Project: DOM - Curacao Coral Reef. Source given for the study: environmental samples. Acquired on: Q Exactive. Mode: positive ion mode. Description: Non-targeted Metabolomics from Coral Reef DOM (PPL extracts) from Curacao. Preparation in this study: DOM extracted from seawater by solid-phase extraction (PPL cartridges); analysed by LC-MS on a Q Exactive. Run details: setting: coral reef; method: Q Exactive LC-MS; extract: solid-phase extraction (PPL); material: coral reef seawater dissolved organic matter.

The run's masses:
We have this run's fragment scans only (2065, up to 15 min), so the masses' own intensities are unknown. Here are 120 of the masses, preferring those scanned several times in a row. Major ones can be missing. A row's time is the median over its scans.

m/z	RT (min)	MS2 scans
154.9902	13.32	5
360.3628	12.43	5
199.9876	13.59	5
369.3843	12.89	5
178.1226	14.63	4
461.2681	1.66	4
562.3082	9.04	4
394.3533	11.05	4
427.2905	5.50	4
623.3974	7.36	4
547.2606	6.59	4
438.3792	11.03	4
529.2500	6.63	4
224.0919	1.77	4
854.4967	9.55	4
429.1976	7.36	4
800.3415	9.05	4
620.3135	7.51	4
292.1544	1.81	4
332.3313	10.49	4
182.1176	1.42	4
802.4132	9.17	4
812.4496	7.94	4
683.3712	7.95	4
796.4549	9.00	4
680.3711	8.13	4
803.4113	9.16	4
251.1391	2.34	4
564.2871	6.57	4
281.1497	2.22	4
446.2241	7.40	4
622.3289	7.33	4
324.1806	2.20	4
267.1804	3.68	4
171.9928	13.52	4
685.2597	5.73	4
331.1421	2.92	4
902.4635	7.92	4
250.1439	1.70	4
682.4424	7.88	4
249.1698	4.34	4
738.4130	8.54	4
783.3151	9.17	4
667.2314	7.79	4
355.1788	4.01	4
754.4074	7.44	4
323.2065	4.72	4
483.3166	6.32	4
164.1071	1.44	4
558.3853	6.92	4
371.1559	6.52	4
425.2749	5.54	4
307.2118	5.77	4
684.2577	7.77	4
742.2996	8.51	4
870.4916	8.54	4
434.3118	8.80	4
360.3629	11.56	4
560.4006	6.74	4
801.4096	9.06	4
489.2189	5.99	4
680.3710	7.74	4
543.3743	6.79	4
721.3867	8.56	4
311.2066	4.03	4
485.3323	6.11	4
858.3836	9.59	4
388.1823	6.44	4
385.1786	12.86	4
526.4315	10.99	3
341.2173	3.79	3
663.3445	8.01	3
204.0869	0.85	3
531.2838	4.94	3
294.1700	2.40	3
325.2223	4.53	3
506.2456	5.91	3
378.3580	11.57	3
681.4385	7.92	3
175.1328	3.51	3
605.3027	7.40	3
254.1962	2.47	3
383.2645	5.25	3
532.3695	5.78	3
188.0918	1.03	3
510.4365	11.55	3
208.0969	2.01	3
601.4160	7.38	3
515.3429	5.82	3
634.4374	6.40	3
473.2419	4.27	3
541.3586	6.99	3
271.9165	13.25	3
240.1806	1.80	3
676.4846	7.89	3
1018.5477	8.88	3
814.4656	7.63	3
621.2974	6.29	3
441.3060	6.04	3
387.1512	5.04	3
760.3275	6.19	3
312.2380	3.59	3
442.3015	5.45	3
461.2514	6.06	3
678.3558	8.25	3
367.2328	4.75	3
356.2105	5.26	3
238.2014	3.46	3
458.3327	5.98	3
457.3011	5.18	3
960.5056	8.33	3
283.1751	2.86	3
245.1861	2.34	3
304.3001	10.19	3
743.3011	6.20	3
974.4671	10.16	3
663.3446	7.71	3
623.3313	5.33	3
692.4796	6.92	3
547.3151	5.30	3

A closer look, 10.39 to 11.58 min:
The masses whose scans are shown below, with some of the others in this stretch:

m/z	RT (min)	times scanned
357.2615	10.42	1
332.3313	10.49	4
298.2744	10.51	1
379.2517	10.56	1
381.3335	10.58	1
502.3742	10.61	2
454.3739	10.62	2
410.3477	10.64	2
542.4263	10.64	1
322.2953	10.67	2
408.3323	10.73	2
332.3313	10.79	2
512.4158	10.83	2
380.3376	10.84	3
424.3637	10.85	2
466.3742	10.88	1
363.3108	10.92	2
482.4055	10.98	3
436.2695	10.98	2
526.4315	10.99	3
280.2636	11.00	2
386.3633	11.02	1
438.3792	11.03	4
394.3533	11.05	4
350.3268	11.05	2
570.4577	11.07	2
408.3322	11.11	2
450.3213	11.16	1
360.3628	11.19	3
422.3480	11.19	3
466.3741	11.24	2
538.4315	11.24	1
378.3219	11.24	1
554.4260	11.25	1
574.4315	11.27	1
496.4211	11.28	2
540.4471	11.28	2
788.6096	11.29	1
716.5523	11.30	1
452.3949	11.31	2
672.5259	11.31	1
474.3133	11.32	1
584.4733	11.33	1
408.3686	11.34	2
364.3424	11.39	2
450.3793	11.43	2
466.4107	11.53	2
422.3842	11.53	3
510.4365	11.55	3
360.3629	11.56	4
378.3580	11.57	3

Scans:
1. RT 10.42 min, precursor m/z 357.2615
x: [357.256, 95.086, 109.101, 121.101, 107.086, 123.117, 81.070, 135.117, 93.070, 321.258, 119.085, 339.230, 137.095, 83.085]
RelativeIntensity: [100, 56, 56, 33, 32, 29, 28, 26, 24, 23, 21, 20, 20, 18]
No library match. Ranked ion formulas (unconfirmed): C18H38NaO5+ 0.10. Fragments with one fitting formula: 135.117 C10H15+, 123.117 C9H15+, 121.101 C9H13+, 119.085 C9H11+, 109.101 C8H13+, 107.086 C8H11+, 95.086 C7H11+, 93.070 C7H9+, 83.085 C6H11+, 81.070 C6H9+.

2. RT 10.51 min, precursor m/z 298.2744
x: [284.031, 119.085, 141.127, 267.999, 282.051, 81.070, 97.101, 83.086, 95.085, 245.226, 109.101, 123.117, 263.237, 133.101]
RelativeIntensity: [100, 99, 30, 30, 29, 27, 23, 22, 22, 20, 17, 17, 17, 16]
Best ion formula, uncertain: C18H36NO2+.
Peak assignments: 81.070 = C6H9+; 83.086 = C6H11+; 95.085 = C7H11+; 97.101 = C7H13+; 109.101 = C8H13+; 119.085 = C9H11+; 123.117 = C9H15+; 133.101 = C10H13+; 141.127 = C9H17O+; 245.226 = C18H29+ (2 H2O + NH3 lost); 263.237 = C18H31O+ (H2O + NH3 lost)

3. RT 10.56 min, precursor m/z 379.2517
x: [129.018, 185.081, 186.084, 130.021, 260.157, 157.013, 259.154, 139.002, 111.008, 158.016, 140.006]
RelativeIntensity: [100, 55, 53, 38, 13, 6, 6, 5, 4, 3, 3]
[M+NH4]+ of C18H32O7; best candidate, uncertain: Tributyl citrate, CCCCOC(=O)CC(O)(CC(=O)OCCCC)C(=O)OCCCC. What was isolated is the M+1 isotope of that ion.

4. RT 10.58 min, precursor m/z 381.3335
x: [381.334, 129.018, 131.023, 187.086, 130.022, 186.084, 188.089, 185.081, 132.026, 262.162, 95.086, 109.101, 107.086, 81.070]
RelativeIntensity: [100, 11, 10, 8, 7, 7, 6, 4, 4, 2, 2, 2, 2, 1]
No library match. No formula scored well. Fragments with one fitting formula: 129.018 C5H5O4+, 109.101 C8H13+, 107.086 C8H11+, 95.086 C7H11+, 81.070 C6H9+.

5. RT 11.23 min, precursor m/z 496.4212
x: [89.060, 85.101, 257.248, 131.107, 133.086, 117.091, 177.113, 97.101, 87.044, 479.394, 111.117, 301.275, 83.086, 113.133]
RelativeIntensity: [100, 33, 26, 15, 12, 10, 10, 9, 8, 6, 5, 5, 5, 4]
[M+NH4]+ of C26H54O7; a weak lead is 3,6,9,12,15,18-Hexaoxadotriacontan-1-ol, CCCCCCCCCCCCCCOCCOCCOCCOCCOCCOCCO or something close to it.
Chance of each structure for C26H54O7 [M+NH4]+: 3,6,9,12,15,18-Hexaoxadotriacontan-1-ol, CCCCCCCCCCCCCCOCCOCCOCCOCCOCCOCCO 29%; CCCCCCCCCCCCOCCOCCOCCOCCOCC(C)OCC(C)O (in silico) 4%; something else 67%
Peak assignments: 83.086 = C6H11+; 85.101 = C6H13+; 87.044 = C4H7O2+; 97.101 = C7H13+; 111.117 = C8H15+; 117.091 = C6H13O2+; 131.107 = C7H15O2+; 257.248 = C16H33O2+; 479.394 = C26H55O7+ (NH3 lost)

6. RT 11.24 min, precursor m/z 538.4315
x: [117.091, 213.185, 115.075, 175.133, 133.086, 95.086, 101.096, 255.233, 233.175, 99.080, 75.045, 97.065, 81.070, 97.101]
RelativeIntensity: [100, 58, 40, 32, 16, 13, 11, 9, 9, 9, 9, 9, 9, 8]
Best ion formula, uncertain: C28H60NO8+. The call may need more than this one scan.
Chance of each structure for C28H56O8 [M+NH4]+: CCCCCCCCCCCCCCCOCCOCCOCCOCCOCCOCC(=O)OC 21%; something else 79%
Peak assignments: 75.045 = C3H7O2+; 81.070 = C6H9+; 95.086 = C7H11+; 97.065 = C6H9O+; 97.101 = C7H13+; 99.080 = C6H11O+; 101.096 = C6H13O+; 115.075 = C6H11O2+; 117.091 = C6H13O2+; 175.133 = C9H19O3+; 213.185 = C13H25O2+; 233.175 = C12H25O4+

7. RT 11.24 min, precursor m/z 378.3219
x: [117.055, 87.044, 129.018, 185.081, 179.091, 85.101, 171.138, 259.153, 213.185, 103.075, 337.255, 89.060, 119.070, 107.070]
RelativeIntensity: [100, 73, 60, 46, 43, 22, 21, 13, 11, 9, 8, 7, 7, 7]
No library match. No formula scored well. Fragments with one fitting formula: 171.138 C10H19O2+, 129.018 C5H5O4+, 119.070 C5H11O3+, 117.055 C5H9O3+, 107.070 C4H11O3+, 103.075 C5H11O2+, 89.060 C4H9O2+, 87.044 C4H7O2+, 85.101 C6H13+.

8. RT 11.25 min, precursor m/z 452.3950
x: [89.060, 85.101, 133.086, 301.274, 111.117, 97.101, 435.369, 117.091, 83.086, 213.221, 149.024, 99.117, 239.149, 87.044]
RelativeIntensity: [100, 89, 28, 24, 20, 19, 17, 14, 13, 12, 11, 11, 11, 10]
[M+NH4]+ of C24H50O6; a weak lead is CCCCCCCCCCCCCCOCCOCCOCCOCCOCCO or something close to it.
Peak assignments: 83.086 = C6H11+; 85.101 = C6H13+; 87.044 = C4H7O2+; 97.101 = C7H13+; 99.117 = C7H15+; 111.117 = C8H15+; 117.091 = C6H13O2+; 213.221 = C14H29O+; 239.149 = C10H23O6+; 435.369 = C24H51O6+ (NH3 lost)

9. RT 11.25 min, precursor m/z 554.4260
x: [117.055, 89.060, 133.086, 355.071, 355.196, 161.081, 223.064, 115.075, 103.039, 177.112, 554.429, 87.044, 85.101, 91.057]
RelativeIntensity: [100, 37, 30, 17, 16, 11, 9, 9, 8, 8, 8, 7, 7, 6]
Likely CCCCCCCCCCCCCOCCOCCOCCOCCOCCOCCOCC(=O)OC or a close isomer (C28H56O9, [M+NH4]+).
Peak assignments: 85.101 = C6H13+; 87.044 = C4H7O2+; 89.060 = C4H9O2+; 103.039 = C4H7O3+; 115.075 = C6H11O2+; 117.055 = C5H9O3+; 133.086 = C6H13O3+; 161.081 = C7H13O4+; 177.112 = C8H17O4+; 355.196 = C15H31O9+; 554.429 = C28H60NO9+ precursor

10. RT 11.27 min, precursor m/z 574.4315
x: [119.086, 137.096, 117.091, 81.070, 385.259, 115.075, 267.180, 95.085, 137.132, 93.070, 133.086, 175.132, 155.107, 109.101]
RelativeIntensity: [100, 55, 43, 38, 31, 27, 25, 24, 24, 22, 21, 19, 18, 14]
Likely formula C31H56O8 ([M+NH4]+, ion C31H60NO8+).
Peak assignments: 81.070 = C6H9+; 93.070 = C7H9+; 95.085 = C7H11+; 109.101 = C8H13+; 115.075 = C6H11O2+; 117.091 = C6H13O2+; 119.086 = C9H11+; 137.096 = C9H13O+; 137.132 = C10H17+; 155.107 = C9H15O2+; 175.132 = C9H19O3+; 267.180 = C12H27O6+; 385.259 = C21H37O6+

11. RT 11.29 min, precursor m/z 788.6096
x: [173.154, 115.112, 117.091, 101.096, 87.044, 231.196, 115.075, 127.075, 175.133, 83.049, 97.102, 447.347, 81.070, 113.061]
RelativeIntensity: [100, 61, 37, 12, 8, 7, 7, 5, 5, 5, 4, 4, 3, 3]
Likely formula C40H82O13 ([M+NH4]+, ion C40H86NO13+).
Chance of each structure for C40H82O13 [M+NH4]+: CCCCOCC(C)OCC(C)OCC(C)OCC(C)OCC(C)OCC(C)OCC(C)OCC(C)OCC(C)OCC(C)OCC(C)OCC(C)O 49%; CCCCOC(C)COC(C)COC(C)COC(C)COC(C)COC(C)COC(C)COC(C)COC(C)COC(C)COC(C)COC(C)CO 15%; something else 36%
Peak assignments: 83.049 = C5H7O+; 87.044 = C4H7O2+; 101.096 = C6H13O+; 115.075 = C6H11O2+; 115.112 = C7H15O+; 117.091 = C6H13O2+; 127.075 = C7H11O2+; 173.154 = C10H21O2+; 175.133 = C9H19O3+; 231.196 = C13H27O3+

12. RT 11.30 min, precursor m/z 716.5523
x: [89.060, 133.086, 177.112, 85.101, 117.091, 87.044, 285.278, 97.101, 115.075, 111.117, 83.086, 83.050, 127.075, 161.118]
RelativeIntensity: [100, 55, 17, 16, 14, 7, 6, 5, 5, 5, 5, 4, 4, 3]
[M+NH4]+ of C36H74O12; a weak lead is CCCCCCCCCCCCCCOCCOCCOCCOCCOCCOCCOCCOCCOCCOCCOCCO or something close to it.
Peak assignments: 83.050 = C5H7O+; 83.086 = C6H11+; 85.101 = C6H13+; 87.044 = C4H7O2+; 89.060 = C4H9O2+; 97.101 = C7H13+; 111.117 = C8H15+; 115.075 = C6H11O2+; 117.091 = C6H13O2+; 133.086 = C6H13O3+; 177.112 = C8H17O4+

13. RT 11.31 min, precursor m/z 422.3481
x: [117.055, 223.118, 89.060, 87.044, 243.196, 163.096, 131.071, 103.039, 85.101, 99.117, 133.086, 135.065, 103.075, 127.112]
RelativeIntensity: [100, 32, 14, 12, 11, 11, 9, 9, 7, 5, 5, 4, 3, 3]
[M+NH4]+ of C22H44O6; a weak lead is methyl 2-[2-[2-(2-tridecoxyethoxy)ethoxy]ethoxy]acetate, CCCCCCCCCCCCCOCCOCCOCCOCC(=O)OC or something close to it.
Peak assignments: 85.101 = C6H13+; 87.044 = C4H7O2+; 99.117 = C7H15+; 103.039 = C4H7O3+; 117.055 = C5H9O3+; 131.071 = C6H11O3+; 135.065 = C5H11O4+; 163.096 = C7H15O4+; 223.118 = C9H19O6+

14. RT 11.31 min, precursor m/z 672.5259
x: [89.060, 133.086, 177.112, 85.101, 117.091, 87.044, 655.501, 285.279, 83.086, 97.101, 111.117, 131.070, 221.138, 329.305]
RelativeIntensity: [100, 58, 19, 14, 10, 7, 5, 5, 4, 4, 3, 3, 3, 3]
[M+NH4]+ of C34H70O11; a weak lead is CCCCCCCCCCCCCCOCCOCCOCCOCCOCCOCCOCCOCCOCCOCCO or something close to it.
Peak assignments: 83.086 = C6H11+; 85.101 = C6H13+; 87.044 = C4H7O2+; 89.060 = C4H9O2+; 117.091 = C6H13O2+; 133.086 = C6H13O3+; 177.112 = C8H17O4+; 285.279 = C18H37O2+; 655.501 = C34H71O11+ (NH3 lost)

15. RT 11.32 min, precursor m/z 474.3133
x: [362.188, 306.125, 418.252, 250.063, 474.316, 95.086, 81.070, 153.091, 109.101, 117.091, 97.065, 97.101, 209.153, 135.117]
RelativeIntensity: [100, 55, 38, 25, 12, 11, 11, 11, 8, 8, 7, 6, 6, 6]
Best ion formula, uncertain: C28H45NO3P+.
Chance of each structure for C28H44NO3P [M+H]+: CC(C)(C)c1ccc(OP(N)(=O)Oc2ccc(C(C)(C)C)cc2C(C)(C)C)c(C(C)(C)C)c1 (in silico) 18%; something else 82%
Peak assignments: 81.070 = C6H9+; 95.086 = C7H11+; 97.101 = C7H13+; 109.101 = C8H13+; 135.117 = C10H15+; 250.063 = C12H13NO3P+; 306.125 = C16H21NO3P+; 362.188 = C20H29NO3P+; 418.252 = C24H37NO3P+ (C4H8 lost); 474.316 = C28H45NO3P+ precursor

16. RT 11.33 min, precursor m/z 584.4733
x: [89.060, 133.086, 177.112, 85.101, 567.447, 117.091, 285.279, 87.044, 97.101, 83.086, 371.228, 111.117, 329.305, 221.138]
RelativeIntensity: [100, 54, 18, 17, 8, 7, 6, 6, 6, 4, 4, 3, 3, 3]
[M+NH4]+ of C30H62O9; a weak lead is CCCCCCCCCCCCCCOCCOCCOCCOCCOCCOCCOCCOCCO or something close to it.
Peak assignments: 83.086 = C6H11+; 85.101 = C6H13+; 87.044 = C4H7O2+; 89.060 = C4H9O2+; 97.101 = C7H13+; 117.091 = C6H13O2+; 133.086 = C6H13O3+; 177.112 = C8H17O4+; 285.279 = C18H37O2+; 567.447 = C30H63O9+ (NH3 lost)

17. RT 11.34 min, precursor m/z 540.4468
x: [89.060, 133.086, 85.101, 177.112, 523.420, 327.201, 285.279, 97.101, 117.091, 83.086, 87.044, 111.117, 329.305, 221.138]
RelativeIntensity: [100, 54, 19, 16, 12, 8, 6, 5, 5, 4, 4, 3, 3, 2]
[M+NH4]+ of C28H58O8; a weak lead is CCCCCCCCCCCCCCOCCOCCOCCOCCOCCOCCOCCO or something close to it. Class: Organooxygen compounds.
Peak assignments: 85.101 = C6H13+; 97.101 = C7H13+; 117.091 = C6H13O2+; 285.279 = C18H37O2+; 327.201 = C14H31O8+; 523.420 = C28H59O8+ (NH3 lost)

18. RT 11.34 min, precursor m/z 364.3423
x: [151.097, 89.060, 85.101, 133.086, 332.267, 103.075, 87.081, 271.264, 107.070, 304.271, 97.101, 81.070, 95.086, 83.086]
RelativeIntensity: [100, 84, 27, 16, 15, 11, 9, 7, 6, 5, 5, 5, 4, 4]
[M+NH4]+ of C20H42O4; a weak lead is 2-[2-(2-tetradecoxyethoxy)ethoxy]ethanol, CCCCCCCCCCCCCCOCCOCCOCCO or something close to it. Class: Organooxygen compounds.
Peak assignments: 81.070 = C6H9+; 83.086 = C6H11+; 85.101 = C6H13+; 87.081 = C5H11O+; 95.086 = C7H11+; 97.101 = C7H13+; 103.075 = C5H11O2+; 107.070 = C4H11O3+; 151.097 = C6H15O4+

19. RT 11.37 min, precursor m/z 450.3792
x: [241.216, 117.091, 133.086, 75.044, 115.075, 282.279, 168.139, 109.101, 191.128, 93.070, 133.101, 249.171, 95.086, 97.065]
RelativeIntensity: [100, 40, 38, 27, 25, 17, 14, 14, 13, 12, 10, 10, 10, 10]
Likely formula C24H48O6 ([M+NH4]+, ion C24H52NO6+).
Peak assignments: 75.044 = C3H7O2+; 93.070 = C7H9+; 95.086 = C7H11+; 97.065 = C6H9O+; 109.101 = C8H13+; 115.075 = C6H11O2+; 117.091 = C6H13O2+; 133.101 = C10H13+; 168.139 = C10H18NO+; 191.128 = C9H19O4+; 241.216 = C15H29O2+

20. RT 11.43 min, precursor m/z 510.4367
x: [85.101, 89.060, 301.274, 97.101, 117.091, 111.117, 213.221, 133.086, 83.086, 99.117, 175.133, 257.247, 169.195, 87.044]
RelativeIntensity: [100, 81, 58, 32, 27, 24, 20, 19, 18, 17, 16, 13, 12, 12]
[M+NH4]+ of C27H56O7; a weak lead is CCCCCCCCCCCCCCCOCCOCCOCCOCCOCCOCCO or something close to it.
Peak assignments: 83.086 = C6H11+; 85.101 = C6H13+; 87.044 = C4H7O2+; 97.101 = C7H13+; 99.117 = C7H15+; 111.117 = C8H15+; 117.091 = C6H13O2+; 169.195 = C12H25+; 175.133 = C9H19O3+; 213.221 = C14H29O+; 257.247 = C16H33O2+

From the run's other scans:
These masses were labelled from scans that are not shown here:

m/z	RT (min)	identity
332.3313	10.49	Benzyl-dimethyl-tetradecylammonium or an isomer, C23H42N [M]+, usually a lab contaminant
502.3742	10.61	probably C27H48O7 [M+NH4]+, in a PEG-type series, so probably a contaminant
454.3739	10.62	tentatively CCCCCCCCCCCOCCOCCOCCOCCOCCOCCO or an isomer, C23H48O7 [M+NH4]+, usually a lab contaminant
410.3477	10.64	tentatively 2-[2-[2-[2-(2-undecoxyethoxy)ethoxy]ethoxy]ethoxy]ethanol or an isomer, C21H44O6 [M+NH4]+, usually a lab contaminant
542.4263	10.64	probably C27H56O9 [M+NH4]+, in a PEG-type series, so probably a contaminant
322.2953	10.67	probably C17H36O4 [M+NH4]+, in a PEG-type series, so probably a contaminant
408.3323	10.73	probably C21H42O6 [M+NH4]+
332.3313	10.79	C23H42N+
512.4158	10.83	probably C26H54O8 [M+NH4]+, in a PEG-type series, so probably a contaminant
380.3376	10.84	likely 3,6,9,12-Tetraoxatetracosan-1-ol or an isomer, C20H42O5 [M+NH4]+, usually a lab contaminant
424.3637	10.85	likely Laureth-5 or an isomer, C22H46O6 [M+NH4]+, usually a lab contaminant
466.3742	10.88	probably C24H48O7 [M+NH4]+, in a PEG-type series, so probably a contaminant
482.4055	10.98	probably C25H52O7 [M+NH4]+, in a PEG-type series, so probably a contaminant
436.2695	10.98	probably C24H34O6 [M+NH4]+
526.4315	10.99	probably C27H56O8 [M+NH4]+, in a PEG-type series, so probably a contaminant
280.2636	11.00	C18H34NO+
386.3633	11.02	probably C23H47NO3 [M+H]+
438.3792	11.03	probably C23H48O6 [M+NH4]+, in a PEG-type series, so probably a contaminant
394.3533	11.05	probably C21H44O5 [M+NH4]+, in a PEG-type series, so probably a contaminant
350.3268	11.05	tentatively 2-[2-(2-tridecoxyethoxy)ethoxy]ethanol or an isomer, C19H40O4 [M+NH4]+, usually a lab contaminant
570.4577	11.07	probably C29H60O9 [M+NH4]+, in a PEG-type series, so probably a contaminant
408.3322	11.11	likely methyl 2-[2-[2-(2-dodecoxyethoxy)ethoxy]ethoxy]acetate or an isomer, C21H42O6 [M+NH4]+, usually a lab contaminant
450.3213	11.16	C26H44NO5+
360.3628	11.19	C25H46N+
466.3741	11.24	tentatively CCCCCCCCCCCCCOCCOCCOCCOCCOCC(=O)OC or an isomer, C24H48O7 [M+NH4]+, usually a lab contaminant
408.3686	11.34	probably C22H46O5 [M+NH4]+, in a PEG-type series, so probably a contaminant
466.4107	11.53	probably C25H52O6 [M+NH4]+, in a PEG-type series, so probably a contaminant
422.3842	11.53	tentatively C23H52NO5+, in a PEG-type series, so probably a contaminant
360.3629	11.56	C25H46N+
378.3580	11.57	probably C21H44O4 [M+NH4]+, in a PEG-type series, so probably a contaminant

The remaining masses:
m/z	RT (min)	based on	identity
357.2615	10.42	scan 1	not assigned
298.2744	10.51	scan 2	tentatively C18H36NO2+
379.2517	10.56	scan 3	perhaps an isotope peak of C18H36NO7+
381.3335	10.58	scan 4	not assigned
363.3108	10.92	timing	probably [M+H]+ of the molecule that gives 380.3376 (likely 3,6,9,12-Tetraoxatetracosan-1-ol or an isomer), usually a lab contaminant
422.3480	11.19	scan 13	tentatively methyl 2-[2-[2-(2-tridecoxyethoxy)ethoxy]ethoxy]acetate or an isomer, C22H44O6 [M+NH4]+, usually a lab contaminant
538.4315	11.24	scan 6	tentatively C28H60NO8+
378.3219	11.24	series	likely a PEG-type polymer or detergent, in a series with steps of C2H4O
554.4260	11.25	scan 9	likely CCCCCCCCCCCCCOCCOCCOCCOCCOCCOCCOCC(=O)OC or an isomer, C28H56O9 [M+NH4]+, usually a lab contaminant
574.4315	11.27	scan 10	probably C31H56O8 [M+NH4]+
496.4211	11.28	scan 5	tentatively 3,6,9,12,15,18-Hexaoxadotriacontan-1-ol or an isomer, C26H54O7 [M+NH4]+, usually a lab contaminant
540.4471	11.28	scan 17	tentatively CCCCCCCCCCCCCCOCCOCCOCCOCCOCCOCCOCCO or an isomer, C28H58O8 [M+NH4]+, usually a lab contaminant
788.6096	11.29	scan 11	probably C40H82O13 [M+NH4]+
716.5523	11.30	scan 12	tentatively CCCCCCCCCCCCCCOCCOCCOCCOCCOCCOCCOCCOCCOCCOCCOCCO or an isomer, C36H74O12 [M+NH4]+, usually a lab contaminant
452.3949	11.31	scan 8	tentatively CCCCCCCCCCCCCCOCCOCCOCCOCCOCCO or an isomer, C24H50O6 [M+NH4]+, usually a lab contaminant
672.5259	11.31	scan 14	tentatively CCCCCCCCCCCCCCOCCOCCOCCOCCOCCOCCOCCOCCOCCOCCO or an isomer, C34H70O11 [M+NH4]+, usually a lab contaminant
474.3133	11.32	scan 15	tentatively C28H45NO3P+
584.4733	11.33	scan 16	tentatively CCCCCCCCCCCCCCOCCOCCOCCOCCOCCOCCOCCOCCO or an isomer, C30H62O9 [M+NH4]+, usually a lab contaminant
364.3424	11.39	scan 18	tentatively 2-[2-(2-tetradecoxyethoxy)ethoxy]ethanol or an isomer, C20H42O4 [M+NH4]+, usually a lab contaminant
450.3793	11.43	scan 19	probably C24H48O6 [M+NH4]+
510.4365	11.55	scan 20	tentatively CCCCCCCCCCCCCCCOCCOCCOCCOCCOCCOCCO or an isomer, C27H56O7 [M+NH4]+, usually a lab contaminant

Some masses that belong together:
- At 10.84 min, 2 masses probably come from one molecule, likely 3,6,9,12-Tetraoxatetracosan-1-ol or an isomer (C20H42O5), usually a lab contaminant: 380.3376 [M+NH4]+ and 363.3108 [M+H]+.